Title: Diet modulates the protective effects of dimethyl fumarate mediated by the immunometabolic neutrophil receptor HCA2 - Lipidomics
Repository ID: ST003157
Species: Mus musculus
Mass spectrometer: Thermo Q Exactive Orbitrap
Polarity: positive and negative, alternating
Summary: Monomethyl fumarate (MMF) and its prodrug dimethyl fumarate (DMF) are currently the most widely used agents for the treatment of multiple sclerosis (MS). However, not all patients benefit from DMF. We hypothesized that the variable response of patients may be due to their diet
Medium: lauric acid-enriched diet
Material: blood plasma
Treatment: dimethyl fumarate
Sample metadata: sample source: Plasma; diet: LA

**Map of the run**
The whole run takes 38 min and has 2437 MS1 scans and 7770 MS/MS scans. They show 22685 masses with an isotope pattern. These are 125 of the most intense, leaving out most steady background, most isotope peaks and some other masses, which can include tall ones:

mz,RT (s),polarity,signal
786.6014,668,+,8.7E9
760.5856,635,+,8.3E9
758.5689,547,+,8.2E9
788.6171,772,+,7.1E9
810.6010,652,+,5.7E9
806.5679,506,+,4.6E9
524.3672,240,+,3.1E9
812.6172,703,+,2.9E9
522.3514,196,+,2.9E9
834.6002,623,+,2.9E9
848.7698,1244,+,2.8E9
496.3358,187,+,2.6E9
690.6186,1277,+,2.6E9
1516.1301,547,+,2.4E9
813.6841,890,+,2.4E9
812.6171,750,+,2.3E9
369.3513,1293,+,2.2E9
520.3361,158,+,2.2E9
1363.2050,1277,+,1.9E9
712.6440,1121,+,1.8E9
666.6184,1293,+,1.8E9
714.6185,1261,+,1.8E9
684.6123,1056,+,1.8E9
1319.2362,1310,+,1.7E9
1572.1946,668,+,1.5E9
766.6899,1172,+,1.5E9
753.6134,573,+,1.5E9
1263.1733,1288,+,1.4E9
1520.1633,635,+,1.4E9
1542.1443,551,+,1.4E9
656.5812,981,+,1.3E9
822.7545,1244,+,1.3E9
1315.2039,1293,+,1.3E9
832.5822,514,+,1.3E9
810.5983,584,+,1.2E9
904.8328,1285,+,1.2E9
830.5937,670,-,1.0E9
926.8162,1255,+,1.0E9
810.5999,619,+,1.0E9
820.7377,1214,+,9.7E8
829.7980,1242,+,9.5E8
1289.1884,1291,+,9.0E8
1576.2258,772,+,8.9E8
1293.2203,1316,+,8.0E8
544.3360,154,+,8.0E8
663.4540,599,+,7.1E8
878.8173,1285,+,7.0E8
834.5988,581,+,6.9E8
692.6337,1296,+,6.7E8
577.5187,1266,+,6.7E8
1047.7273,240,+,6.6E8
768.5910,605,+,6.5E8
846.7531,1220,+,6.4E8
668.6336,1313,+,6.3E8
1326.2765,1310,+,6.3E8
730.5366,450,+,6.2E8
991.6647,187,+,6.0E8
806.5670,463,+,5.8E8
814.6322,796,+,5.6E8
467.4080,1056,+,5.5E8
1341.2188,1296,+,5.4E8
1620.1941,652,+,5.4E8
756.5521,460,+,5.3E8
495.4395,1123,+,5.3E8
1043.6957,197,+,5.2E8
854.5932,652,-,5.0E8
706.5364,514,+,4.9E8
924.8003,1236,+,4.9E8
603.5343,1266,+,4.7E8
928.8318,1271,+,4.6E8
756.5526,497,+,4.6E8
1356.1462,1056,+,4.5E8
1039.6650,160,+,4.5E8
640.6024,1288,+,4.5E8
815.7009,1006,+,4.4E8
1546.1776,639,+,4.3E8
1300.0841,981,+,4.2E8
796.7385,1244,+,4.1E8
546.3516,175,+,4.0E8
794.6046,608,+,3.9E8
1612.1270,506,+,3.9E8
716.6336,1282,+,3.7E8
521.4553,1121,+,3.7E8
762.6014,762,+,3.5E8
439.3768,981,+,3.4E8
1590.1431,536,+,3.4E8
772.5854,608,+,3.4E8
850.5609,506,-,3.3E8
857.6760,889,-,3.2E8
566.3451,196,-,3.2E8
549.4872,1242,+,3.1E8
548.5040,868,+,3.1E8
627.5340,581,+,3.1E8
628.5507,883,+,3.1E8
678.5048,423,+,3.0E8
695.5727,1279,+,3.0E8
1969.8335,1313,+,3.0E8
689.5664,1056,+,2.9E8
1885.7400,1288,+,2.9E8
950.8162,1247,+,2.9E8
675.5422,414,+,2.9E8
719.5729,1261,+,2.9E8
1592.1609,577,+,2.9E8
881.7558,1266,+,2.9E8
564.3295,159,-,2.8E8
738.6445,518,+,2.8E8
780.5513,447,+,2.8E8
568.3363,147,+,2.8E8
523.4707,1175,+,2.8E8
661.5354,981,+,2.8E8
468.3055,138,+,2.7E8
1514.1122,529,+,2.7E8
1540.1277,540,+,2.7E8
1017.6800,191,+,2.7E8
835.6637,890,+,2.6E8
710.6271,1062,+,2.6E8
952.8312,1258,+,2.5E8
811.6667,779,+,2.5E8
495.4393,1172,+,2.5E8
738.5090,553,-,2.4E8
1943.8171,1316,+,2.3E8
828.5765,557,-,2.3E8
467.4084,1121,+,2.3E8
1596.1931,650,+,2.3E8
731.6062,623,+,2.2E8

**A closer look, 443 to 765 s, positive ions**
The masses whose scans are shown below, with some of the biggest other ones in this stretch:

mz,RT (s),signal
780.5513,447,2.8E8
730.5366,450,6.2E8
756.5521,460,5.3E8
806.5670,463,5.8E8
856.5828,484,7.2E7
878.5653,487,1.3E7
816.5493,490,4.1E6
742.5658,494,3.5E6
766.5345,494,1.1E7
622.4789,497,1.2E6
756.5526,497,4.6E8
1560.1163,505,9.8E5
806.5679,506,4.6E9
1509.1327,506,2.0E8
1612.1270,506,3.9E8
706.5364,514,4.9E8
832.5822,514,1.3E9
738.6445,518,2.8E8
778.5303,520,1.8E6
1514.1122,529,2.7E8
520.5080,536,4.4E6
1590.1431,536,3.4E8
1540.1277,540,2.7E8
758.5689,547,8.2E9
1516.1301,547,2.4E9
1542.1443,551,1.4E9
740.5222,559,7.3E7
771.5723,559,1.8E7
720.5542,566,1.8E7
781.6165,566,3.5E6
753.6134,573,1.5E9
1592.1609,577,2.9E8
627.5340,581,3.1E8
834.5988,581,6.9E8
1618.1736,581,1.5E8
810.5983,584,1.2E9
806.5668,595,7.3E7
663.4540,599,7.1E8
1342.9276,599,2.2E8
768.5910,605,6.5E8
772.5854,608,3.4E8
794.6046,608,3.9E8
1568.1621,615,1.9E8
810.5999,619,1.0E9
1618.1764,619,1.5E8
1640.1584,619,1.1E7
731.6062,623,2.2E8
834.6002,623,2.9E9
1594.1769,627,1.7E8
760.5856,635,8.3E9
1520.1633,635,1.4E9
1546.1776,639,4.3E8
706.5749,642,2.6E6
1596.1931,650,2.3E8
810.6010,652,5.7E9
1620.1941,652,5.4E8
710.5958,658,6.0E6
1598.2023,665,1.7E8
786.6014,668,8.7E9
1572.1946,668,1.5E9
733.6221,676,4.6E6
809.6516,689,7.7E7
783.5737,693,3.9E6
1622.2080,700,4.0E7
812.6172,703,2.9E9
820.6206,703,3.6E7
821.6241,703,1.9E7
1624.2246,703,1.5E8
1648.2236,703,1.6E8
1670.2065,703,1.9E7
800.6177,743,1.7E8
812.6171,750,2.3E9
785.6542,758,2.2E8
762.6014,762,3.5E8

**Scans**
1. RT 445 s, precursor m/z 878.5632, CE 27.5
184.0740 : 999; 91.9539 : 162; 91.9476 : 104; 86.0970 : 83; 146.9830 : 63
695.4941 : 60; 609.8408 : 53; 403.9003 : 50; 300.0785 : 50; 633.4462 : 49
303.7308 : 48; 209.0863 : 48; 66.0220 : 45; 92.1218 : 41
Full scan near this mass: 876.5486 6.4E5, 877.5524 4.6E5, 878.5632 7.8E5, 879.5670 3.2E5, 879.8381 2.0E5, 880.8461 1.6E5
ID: Tentative composition C50H80NNaO8P+. What was isolated is the M+2 isotope of that ion. (p = 0.61)

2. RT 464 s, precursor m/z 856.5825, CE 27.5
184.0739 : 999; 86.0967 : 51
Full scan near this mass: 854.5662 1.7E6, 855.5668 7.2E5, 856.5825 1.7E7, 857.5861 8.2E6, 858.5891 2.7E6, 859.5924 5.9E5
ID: PC 42:9, C50H82NO8P, [M+H]+; phosphatidylcholine by its class-specific fragments.
Assigned peaks:
  m/z 184.0739 C5H15NO4P+
  m/z 86.0967 C5H12N+

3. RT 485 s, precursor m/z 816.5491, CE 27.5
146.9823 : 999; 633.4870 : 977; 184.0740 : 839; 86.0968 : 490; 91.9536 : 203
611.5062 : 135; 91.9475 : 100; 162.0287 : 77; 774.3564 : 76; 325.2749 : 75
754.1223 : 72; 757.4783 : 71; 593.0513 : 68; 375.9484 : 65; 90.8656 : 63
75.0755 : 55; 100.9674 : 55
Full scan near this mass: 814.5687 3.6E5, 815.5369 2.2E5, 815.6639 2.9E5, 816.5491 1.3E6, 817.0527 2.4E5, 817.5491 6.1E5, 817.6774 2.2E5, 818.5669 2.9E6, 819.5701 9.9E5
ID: Tentative composition C45H80NNaO8P+.
Assigned peaks:
  m/z 757.4783 C42H71NaO8P+ loss of C3H9N
  m/z 162.0287 C3H10NNaO3P+
  m/z 146.9823 C2H5NaO4P+
  m/z 86.0968 C5H12N+

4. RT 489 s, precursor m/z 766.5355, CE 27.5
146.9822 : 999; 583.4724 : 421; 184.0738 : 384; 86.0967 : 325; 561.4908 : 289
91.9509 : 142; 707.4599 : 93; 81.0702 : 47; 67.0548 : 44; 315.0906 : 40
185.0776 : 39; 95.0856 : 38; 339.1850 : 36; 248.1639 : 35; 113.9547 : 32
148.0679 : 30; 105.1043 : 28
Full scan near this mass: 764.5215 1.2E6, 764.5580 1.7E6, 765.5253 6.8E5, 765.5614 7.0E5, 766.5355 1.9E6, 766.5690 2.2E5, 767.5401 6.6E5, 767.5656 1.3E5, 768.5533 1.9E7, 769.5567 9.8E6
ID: Tentative composition C41H78NNaO8P+.
Assigned peaks:
  m/z 707.4599 C38H69NaO8P+ loss of C3H9N
  m/z 146.9822 C2H5NaO4P+
  m/z 86.0967 C5H12N+
  m/z 81.0702 C6H9+
  m/z 67.0548 C5H7+

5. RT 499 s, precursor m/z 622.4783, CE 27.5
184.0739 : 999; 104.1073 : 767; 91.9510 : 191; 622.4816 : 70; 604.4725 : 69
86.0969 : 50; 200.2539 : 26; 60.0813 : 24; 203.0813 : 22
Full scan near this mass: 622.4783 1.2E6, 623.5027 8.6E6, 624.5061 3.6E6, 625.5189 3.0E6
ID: Composition C33H69NO7P+; not identified further. (p = 0.93). Class: Glycerophospholipids.
Assigned peaks:
  m/z 622.4816 C33H69NO7P+ precursor
  m/z 604.4725 C33H67NO6P+ loss of H2O
  m/z 184.0739 C5H15NO4P+
  m/z 104.1073 C5H14NO+
  m/z 86.0969 C5H12N+

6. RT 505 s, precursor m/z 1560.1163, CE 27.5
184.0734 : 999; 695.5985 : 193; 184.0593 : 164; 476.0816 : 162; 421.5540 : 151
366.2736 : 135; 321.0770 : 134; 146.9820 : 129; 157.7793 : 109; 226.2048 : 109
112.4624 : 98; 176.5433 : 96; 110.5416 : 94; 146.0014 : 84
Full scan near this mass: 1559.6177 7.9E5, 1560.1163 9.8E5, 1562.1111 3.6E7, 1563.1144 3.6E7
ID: Likely the lipid PC 36:5 (C44H78NO8P, [2M+H]+). This ion alone may not settle the call. (p = 0.85).
Assigned peaks:
  m/z 184.0734 C5H15NO4P+
  m/z 184.0593 C8H10NO4+
  m/z 146.0014 C4H5NO3P+

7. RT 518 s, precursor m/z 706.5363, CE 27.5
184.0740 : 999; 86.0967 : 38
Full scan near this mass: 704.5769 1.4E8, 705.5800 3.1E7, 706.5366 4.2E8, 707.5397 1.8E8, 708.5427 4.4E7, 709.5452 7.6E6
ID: Lipid PC 30:0 (C38H76NO8P, [M+H]+); chains and positions are not fixed. (p = 0.93).
Assigned peaks:
  m/z 184.0740 C5H15NO4P+

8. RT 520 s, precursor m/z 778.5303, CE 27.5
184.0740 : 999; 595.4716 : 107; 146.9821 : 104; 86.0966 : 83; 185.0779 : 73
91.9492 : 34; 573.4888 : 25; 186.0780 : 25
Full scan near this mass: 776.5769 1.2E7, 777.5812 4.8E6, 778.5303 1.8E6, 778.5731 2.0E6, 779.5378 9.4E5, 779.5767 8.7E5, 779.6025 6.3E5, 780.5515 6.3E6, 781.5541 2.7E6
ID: Lipid PC 36:6 (C44H76NO8P, [M+H]+); chains and positions are not fixed. (p = 0.96).
Assigned peaks:
  m/z 184.0740 C5H15NO4P+
  m/z 86.0966 C5H12N+

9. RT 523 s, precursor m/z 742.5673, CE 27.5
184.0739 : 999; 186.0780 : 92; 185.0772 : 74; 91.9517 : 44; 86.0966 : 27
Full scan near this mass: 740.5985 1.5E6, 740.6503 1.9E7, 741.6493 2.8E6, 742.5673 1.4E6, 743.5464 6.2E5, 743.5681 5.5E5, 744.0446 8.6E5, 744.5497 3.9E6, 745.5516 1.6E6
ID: Ion C42H81NO7P+, likely [M+H]+ of C42H80NO7P; structure open. (p = 0.94). Class: Glycerophospholipids.
Assigned peaks:
  m/z 184.0739 C5H15NO4P+

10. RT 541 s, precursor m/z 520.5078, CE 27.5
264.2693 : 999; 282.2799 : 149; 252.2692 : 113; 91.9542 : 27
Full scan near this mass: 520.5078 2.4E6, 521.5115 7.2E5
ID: ceramide; Cer 18:1;O2/16:0; C34H67NO3; [M+H-H2O]+.
Assigned peaks:
  m/z 282.2799 C18H36NO+
  m/z 264.2693 C18H34N+
  m/z 252.2692 C17H34N+

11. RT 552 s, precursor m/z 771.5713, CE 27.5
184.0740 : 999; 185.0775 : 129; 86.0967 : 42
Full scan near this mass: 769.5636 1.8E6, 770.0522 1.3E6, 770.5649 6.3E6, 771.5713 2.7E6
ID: Composition C43H81NO8P+; not identified further. (p = 0.97) Class: Glycerophospholipids. What was isolated is the M+1 isotope of that ion.

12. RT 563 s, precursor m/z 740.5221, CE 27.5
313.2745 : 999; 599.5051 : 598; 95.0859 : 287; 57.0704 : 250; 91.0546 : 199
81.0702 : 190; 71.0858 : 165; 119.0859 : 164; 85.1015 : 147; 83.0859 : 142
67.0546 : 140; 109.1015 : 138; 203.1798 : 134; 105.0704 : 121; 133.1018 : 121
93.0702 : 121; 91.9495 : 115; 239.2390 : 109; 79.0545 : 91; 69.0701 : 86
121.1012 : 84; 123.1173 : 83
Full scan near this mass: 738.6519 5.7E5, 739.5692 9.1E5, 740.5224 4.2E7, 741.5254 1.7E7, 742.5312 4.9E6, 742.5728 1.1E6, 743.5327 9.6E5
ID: phosphatidylethanolamine; PE 36:4; C41H74NO8P; [M+H]+.
Assigned peaks:
  m/z 599.5051 C39H67O4+
  m/z 313.2745 C19H37O3+
  m/z 239.2390 C16H31O+
  m/z 203.1798 C15H23+
  m/z 133.1018 C10H13+
  m/z 123.1173 C9H15+
  m/z 121.1012 C9H13+
  m/z 119.0859 C9H11+
  m/z 109.1015 C8H13+
  m/z 105.0704 C8H9+
  m/z 95.0859 C7H11+
  m/z 93.0702 C7H9+
  m/z 91.0546 C7H7+
  m/z 85.1015 C6H13+
  m/z 83.0859 C6H11+
  m/z 81.0702 C6H9+
  m/z 79.0545 C6H7+
  m/z 71.0858 C5H11+
  m/z 69.0701 C5H9+
  m/z 67.0546 C5H7+
  m/z 57.0704 C4H9+

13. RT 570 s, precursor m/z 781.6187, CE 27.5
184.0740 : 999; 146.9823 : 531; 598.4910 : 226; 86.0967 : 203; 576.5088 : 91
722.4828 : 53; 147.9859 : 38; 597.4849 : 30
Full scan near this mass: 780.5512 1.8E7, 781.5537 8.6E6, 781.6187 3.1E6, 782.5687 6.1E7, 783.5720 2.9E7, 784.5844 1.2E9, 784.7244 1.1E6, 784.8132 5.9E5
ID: Lipid SM 40:4;O2 (C45H85N2O6P, [M+H]+); chains and positions are not fixed. (p = 0.91).
Assigned peaks:
  m/z 184.0740 C5H15NO4P+
  m/z 86.0967 C5H12N+

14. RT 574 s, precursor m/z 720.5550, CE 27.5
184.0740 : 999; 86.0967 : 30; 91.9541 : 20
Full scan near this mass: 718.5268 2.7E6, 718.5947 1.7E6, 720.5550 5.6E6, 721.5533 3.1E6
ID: PC 31:0, C39H78NO8P, [M+H]+; phosphatidylcholine by its class-specific fragments. Sum composition; the individual chains are not resolved.
Assigned peaks:
  m/z 184.0740 C5H15NO4P+

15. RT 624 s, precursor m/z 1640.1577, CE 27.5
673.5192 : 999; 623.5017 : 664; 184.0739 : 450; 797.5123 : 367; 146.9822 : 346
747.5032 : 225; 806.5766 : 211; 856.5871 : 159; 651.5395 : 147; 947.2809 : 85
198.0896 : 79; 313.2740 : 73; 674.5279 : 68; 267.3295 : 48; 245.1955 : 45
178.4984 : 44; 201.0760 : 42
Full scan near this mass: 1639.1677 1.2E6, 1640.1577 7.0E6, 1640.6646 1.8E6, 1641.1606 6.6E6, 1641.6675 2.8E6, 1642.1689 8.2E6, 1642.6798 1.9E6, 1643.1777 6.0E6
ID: Tentative composition C94H165N2O16P2+. This ion alone may not settle the call. Some main peaks are unassigned, so the spectrum may be mixed.

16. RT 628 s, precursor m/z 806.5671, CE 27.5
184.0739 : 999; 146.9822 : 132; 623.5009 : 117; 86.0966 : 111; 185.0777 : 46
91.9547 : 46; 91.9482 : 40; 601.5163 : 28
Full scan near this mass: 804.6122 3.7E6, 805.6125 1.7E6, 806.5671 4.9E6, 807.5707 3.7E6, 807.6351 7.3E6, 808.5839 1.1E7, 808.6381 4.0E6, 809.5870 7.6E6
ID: Ion C46H81NO8P+, likely [M+H]+ of C46H80NO8P; structure open. (p = 0.90). Class: Glycerophospholipids.
Assigned peaks:
  m/z 184.0739 C5H15NO4P+
  m/z 86.0966 C5H12N+

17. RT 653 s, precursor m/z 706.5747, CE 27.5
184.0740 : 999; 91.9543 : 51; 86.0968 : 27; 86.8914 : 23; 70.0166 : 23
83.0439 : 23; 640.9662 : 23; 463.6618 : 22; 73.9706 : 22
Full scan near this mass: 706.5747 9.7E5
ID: Lipid: PC O-31:0 (C39H80NO7P, [M+H]+).
Assigned peaks:
  m/z 184.0740 C5H15NO4P+

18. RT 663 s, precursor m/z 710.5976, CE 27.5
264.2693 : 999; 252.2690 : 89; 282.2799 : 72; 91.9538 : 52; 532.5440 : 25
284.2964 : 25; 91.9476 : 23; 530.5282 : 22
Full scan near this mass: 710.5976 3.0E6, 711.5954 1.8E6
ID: Ion C42H80NO7+, likely [M+H-H2O]+ of C42H81NO8; structure open. (p = 0.99). Class: Sphingolipids.
Assigned peaks:
  m/z 282.2799 C18H36NO+
  m/z 264.2693 C18H34N+
  m/z 252.2690 C17H34N+

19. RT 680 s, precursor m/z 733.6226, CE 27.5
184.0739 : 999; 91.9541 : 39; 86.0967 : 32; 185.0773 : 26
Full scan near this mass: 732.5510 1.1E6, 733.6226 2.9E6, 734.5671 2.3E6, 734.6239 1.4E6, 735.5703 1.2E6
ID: SM 36:0;O2, C41H85N2O6P, [M+H]+; sphingomyelin by its class-specific fragments.
Assigned peaks:
  m/z 184.0739 C5H15NO4P+

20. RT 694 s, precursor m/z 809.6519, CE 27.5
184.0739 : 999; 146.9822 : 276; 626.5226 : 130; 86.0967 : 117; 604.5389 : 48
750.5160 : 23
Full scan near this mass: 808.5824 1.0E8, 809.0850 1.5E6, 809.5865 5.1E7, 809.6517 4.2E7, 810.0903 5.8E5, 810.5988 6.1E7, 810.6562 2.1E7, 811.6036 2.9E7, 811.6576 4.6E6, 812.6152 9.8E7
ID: Lipid SM 42:4;O2 (C47H89N2O6P, [M+H]+); chains and positions are not fixed. This ion alone may not settle the call. (p = 0.91).
Assigned peaks:
  m/z 184.0739 C5H15NO4P+
  m/z 86.0967 C5H12N+

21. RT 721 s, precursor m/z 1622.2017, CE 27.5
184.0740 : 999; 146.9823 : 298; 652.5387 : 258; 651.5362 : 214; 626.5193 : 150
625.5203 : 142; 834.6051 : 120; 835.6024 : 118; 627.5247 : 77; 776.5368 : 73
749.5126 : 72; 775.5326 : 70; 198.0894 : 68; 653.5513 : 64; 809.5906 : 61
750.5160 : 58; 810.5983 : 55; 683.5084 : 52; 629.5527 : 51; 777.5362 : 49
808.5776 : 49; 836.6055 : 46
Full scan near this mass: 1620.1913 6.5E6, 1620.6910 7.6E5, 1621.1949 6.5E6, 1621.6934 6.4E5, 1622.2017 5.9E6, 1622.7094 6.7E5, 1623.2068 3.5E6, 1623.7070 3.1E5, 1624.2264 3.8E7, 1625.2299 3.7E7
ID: Tentative composition C90H172N2NaO16P2+.
Assigned peaks:
  m/z 146.9823 C2H5NaO4P+

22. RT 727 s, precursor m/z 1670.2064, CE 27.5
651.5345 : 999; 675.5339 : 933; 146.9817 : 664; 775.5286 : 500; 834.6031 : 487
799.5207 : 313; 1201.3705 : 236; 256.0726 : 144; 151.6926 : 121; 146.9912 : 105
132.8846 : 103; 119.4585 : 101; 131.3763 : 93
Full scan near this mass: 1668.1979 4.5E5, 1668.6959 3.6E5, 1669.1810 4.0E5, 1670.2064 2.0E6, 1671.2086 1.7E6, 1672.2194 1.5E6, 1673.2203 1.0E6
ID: Composition C94H172N2NaO16P2+; not identified further. This ion alone may not settle the call. Some main peaks are unassigned, so the spectrum may be mixed.

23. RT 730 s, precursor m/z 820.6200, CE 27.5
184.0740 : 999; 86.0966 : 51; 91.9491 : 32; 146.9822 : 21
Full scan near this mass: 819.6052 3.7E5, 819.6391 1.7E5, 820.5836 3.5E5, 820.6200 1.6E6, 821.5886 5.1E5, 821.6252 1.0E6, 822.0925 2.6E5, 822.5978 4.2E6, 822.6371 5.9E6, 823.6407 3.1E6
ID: Ion C48H87NO7P+, likely [M+H]+ of C48H86NO7P; structure open. (p = 0.84). Class: Glycerophospholipids.
Assigned peaks:
  m/z 184.0740 C5H15NO4P+
  m/z 86.0966 C5H12N+

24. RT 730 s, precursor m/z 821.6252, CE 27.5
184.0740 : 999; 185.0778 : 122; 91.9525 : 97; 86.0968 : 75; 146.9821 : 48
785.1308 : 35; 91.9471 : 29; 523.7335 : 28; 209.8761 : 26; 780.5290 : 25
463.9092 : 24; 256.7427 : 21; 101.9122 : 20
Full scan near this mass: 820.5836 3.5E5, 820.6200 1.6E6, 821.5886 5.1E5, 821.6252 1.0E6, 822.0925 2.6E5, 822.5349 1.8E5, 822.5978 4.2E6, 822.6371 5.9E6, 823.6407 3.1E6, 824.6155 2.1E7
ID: Likely the lipid PC O-40:6 (C48H86NO7P, [M+H]+). What was isolated is the M+1 isotope of that ion. (p = 0.78)

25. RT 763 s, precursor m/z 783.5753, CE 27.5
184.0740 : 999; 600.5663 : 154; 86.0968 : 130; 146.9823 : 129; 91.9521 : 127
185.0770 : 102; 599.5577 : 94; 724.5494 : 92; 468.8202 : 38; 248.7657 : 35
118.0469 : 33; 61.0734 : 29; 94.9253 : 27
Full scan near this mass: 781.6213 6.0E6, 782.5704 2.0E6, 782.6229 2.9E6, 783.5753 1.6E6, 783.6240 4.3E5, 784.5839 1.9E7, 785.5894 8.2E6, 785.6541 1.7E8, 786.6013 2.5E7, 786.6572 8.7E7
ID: Tentative composition C42H82NNaO8P+. What was isolated is the M+1 isotope of that ion. (p = 0.81)

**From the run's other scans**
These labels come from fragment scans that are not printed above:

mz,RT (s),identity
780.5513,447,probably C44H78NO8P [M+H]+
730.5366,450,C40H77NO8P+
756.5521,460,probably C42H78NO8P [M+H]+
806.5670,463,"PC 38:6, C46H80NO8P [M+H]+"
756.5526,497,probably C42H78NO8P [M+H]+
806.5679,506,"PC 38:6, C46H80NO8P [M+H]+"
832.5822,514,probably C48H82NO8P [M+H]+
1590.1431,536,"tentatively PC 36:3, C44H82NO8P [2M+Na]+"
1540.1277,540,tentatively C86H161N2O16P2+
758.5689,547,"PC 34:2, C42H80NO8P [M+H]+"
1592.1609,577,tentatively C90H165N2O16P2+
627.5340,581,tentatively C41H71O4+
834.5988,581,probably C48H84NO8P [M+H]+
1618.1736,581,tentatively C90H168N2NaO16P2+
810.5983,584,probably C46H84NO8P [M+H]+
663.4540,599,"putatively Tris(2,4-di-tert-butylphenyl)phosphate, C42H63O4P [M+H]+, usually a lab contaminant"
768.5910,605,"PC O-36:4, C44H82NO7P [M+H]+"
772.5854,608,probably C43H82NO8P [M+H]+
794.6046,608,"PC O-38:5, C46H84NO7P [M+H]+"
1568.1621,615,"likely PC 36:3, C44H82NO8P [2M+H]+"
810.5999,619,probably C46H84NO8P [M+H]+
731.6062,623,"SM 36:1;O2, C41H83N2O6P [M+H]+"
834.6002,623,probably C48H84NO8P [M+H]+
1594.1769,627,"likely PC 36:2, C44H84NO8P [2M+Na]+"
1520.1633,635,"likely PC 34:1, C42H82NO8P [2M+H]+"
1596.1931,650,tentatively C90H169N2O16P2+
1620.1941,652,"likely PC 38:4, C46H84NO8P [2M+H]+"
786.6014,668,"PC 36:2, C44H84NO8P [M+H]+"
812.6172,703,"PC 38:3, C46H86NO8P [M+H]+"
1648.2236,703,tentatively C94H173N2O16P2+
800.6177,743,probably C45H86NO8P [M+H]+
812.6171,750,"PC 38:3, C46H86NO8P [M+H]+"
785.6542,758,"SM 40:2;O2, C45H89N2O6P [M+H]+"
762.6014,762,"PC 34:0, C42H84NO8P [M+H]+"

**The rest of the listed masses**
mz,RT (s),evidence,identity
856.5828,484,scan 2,"PC 42:9, C50H82NO8P [M+H]+"
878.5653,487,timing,probably [M+Na]+ of the molecule that gives 856.5828 (PC 42:9)
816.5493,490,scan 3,tentatively C45H80NNaO8P+
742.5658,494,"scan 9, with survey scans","probably an isotope peak of 740.5584, and not the ion that its scan alone suggests"
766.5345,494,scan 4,tentatively C41H78NNaO8P+
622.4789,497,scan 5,C33H69NO7P+
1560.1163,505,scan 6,"likely PC 36:5, C44H78NO8P [2M+H]+"
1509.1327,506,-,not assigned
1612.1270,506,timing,probably [2M+H]+ of the molecule that gives 806.5679 (PC 38:6)
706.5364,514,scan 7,"PC 30:0, C38H76NO8P [M+H]+"
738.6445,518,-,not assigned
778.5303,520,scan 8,"PC 36:6, C44H76NO8P [M+H]+"
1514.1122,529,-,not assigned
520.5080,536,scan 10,"Cer 18:1;O2/16:0, C34H67NO3 [M+H-H2O]+"
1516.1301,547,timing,probably [2M+H]+ of the molecule that gives 758.5689 (PC 34:2)
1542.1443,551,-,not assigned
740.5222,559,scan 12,"PE 36:4, C41H74NO8P [M+H]+"
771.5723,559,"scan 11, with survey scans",probably an isotope peak of 770.5680
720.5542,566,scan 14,"PC 31:0, C39H78NO8P [M+H]+"
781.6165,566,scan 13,"SM 40:4;O2, C45H85N2O6P [M+H]+"
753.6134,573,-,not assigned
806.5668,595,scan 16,probably C46H80NO8P [M+H]+
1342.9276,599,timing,"probably [2M+NH4]+ of the molecule that gives 663.4540 (putatively Tris(2,4-di-tert-butylphenyl)phosphate), usually a lab contaminant"
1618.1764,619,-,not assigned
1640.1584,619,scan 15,tentatively C94H165N2O16P2+ (the spectrum may be mixed)
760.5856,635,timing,probably [M+H]+ of the molecule that gives 1520.1633 (likely PC 34:1)
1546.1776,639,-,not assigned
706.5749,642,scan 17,"PC O-31:0, C39H80NO7P [M+H]+"
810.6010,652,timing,probably [M+H]+ of the molecule that gives 1620.1941 (likely PC 38:4)
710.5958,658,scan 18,probably C42H81NO8 [M+H-H2O]+
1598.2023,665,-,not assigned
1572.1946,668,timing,probably [2M+H]+ of the molecule that gives 786.6014 (PC 36:2)
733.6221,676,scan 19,"SM 36:0;O2, C41H85N2O6P [M+H]+"
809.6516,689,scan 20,"likely SM 42:4;O2, C47H89N2O6P [M+H]+"
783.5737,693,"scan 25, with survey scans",probably an isotope peak of 782.5710
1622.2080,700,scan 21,tentatively C90H172N2NaO16P2+
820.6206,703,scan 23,probably C48H86NO7P [M+H]+
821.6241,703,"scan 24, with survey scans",probably an isotope peak of 820.6206
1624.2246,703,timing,probably [2M+H]+ of the molecule that gives 812.6172 (PC 38:3)
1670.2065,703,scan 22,probably C94H172N2NaO16P2+ (the spectrum may be mixed)

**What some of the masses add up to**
- At 484 s, 2 masses probably come from one molecule, PC 42:9 (C50H82NO8P): 856.5828 [M+H]+ and 878.5653 [M+Na]+.
- At 506 s, 2 masses probably come from one molecule, PC 38:6 (C46H80NO8P): 806.5679 [M+H]+ and 1612.1270 [2M+H]+.
- At 547 s, 2 masses probably come from one molecule, PC 34:2 (C42H80NO8P): 758.5689 [M+H]+ and 1516.1301 [2M+H]+.
- At 599 s, 2 masses probably come from one molecule, putatively Tris(2,4-di-tert-butylphenyl)phosphate (C42H63O4P), usually a lab contaminant: 663.4540 [M+H]+ and 1342.9276 [2M+NH4]+.
- At 635 s, 2 masses probably come from one molecule, likely PC 34:1 (C42H82NO8P): 1520.1633 [2M+H]+ and 760.5856 [M+H]+.
- At 652 s, 2 masses probably come from one molecule, likely PC 38:4 (C46H84NO8P): 1620.1941 [2M+H]+ and 810.6010 [M+H]+.
- At 668 s, 2 masses probably come from one molecule, PC 36:2 (C44H84NO8P): 786.6014 [M+H]+ and 1572.1946 [2M+H]+.
- At 703 s, 2 masses probably come from one molecule, PC 38:3 (C46H86NO8P): 812.6172 [M+H]+ and 1624.2246 [2M+H]+.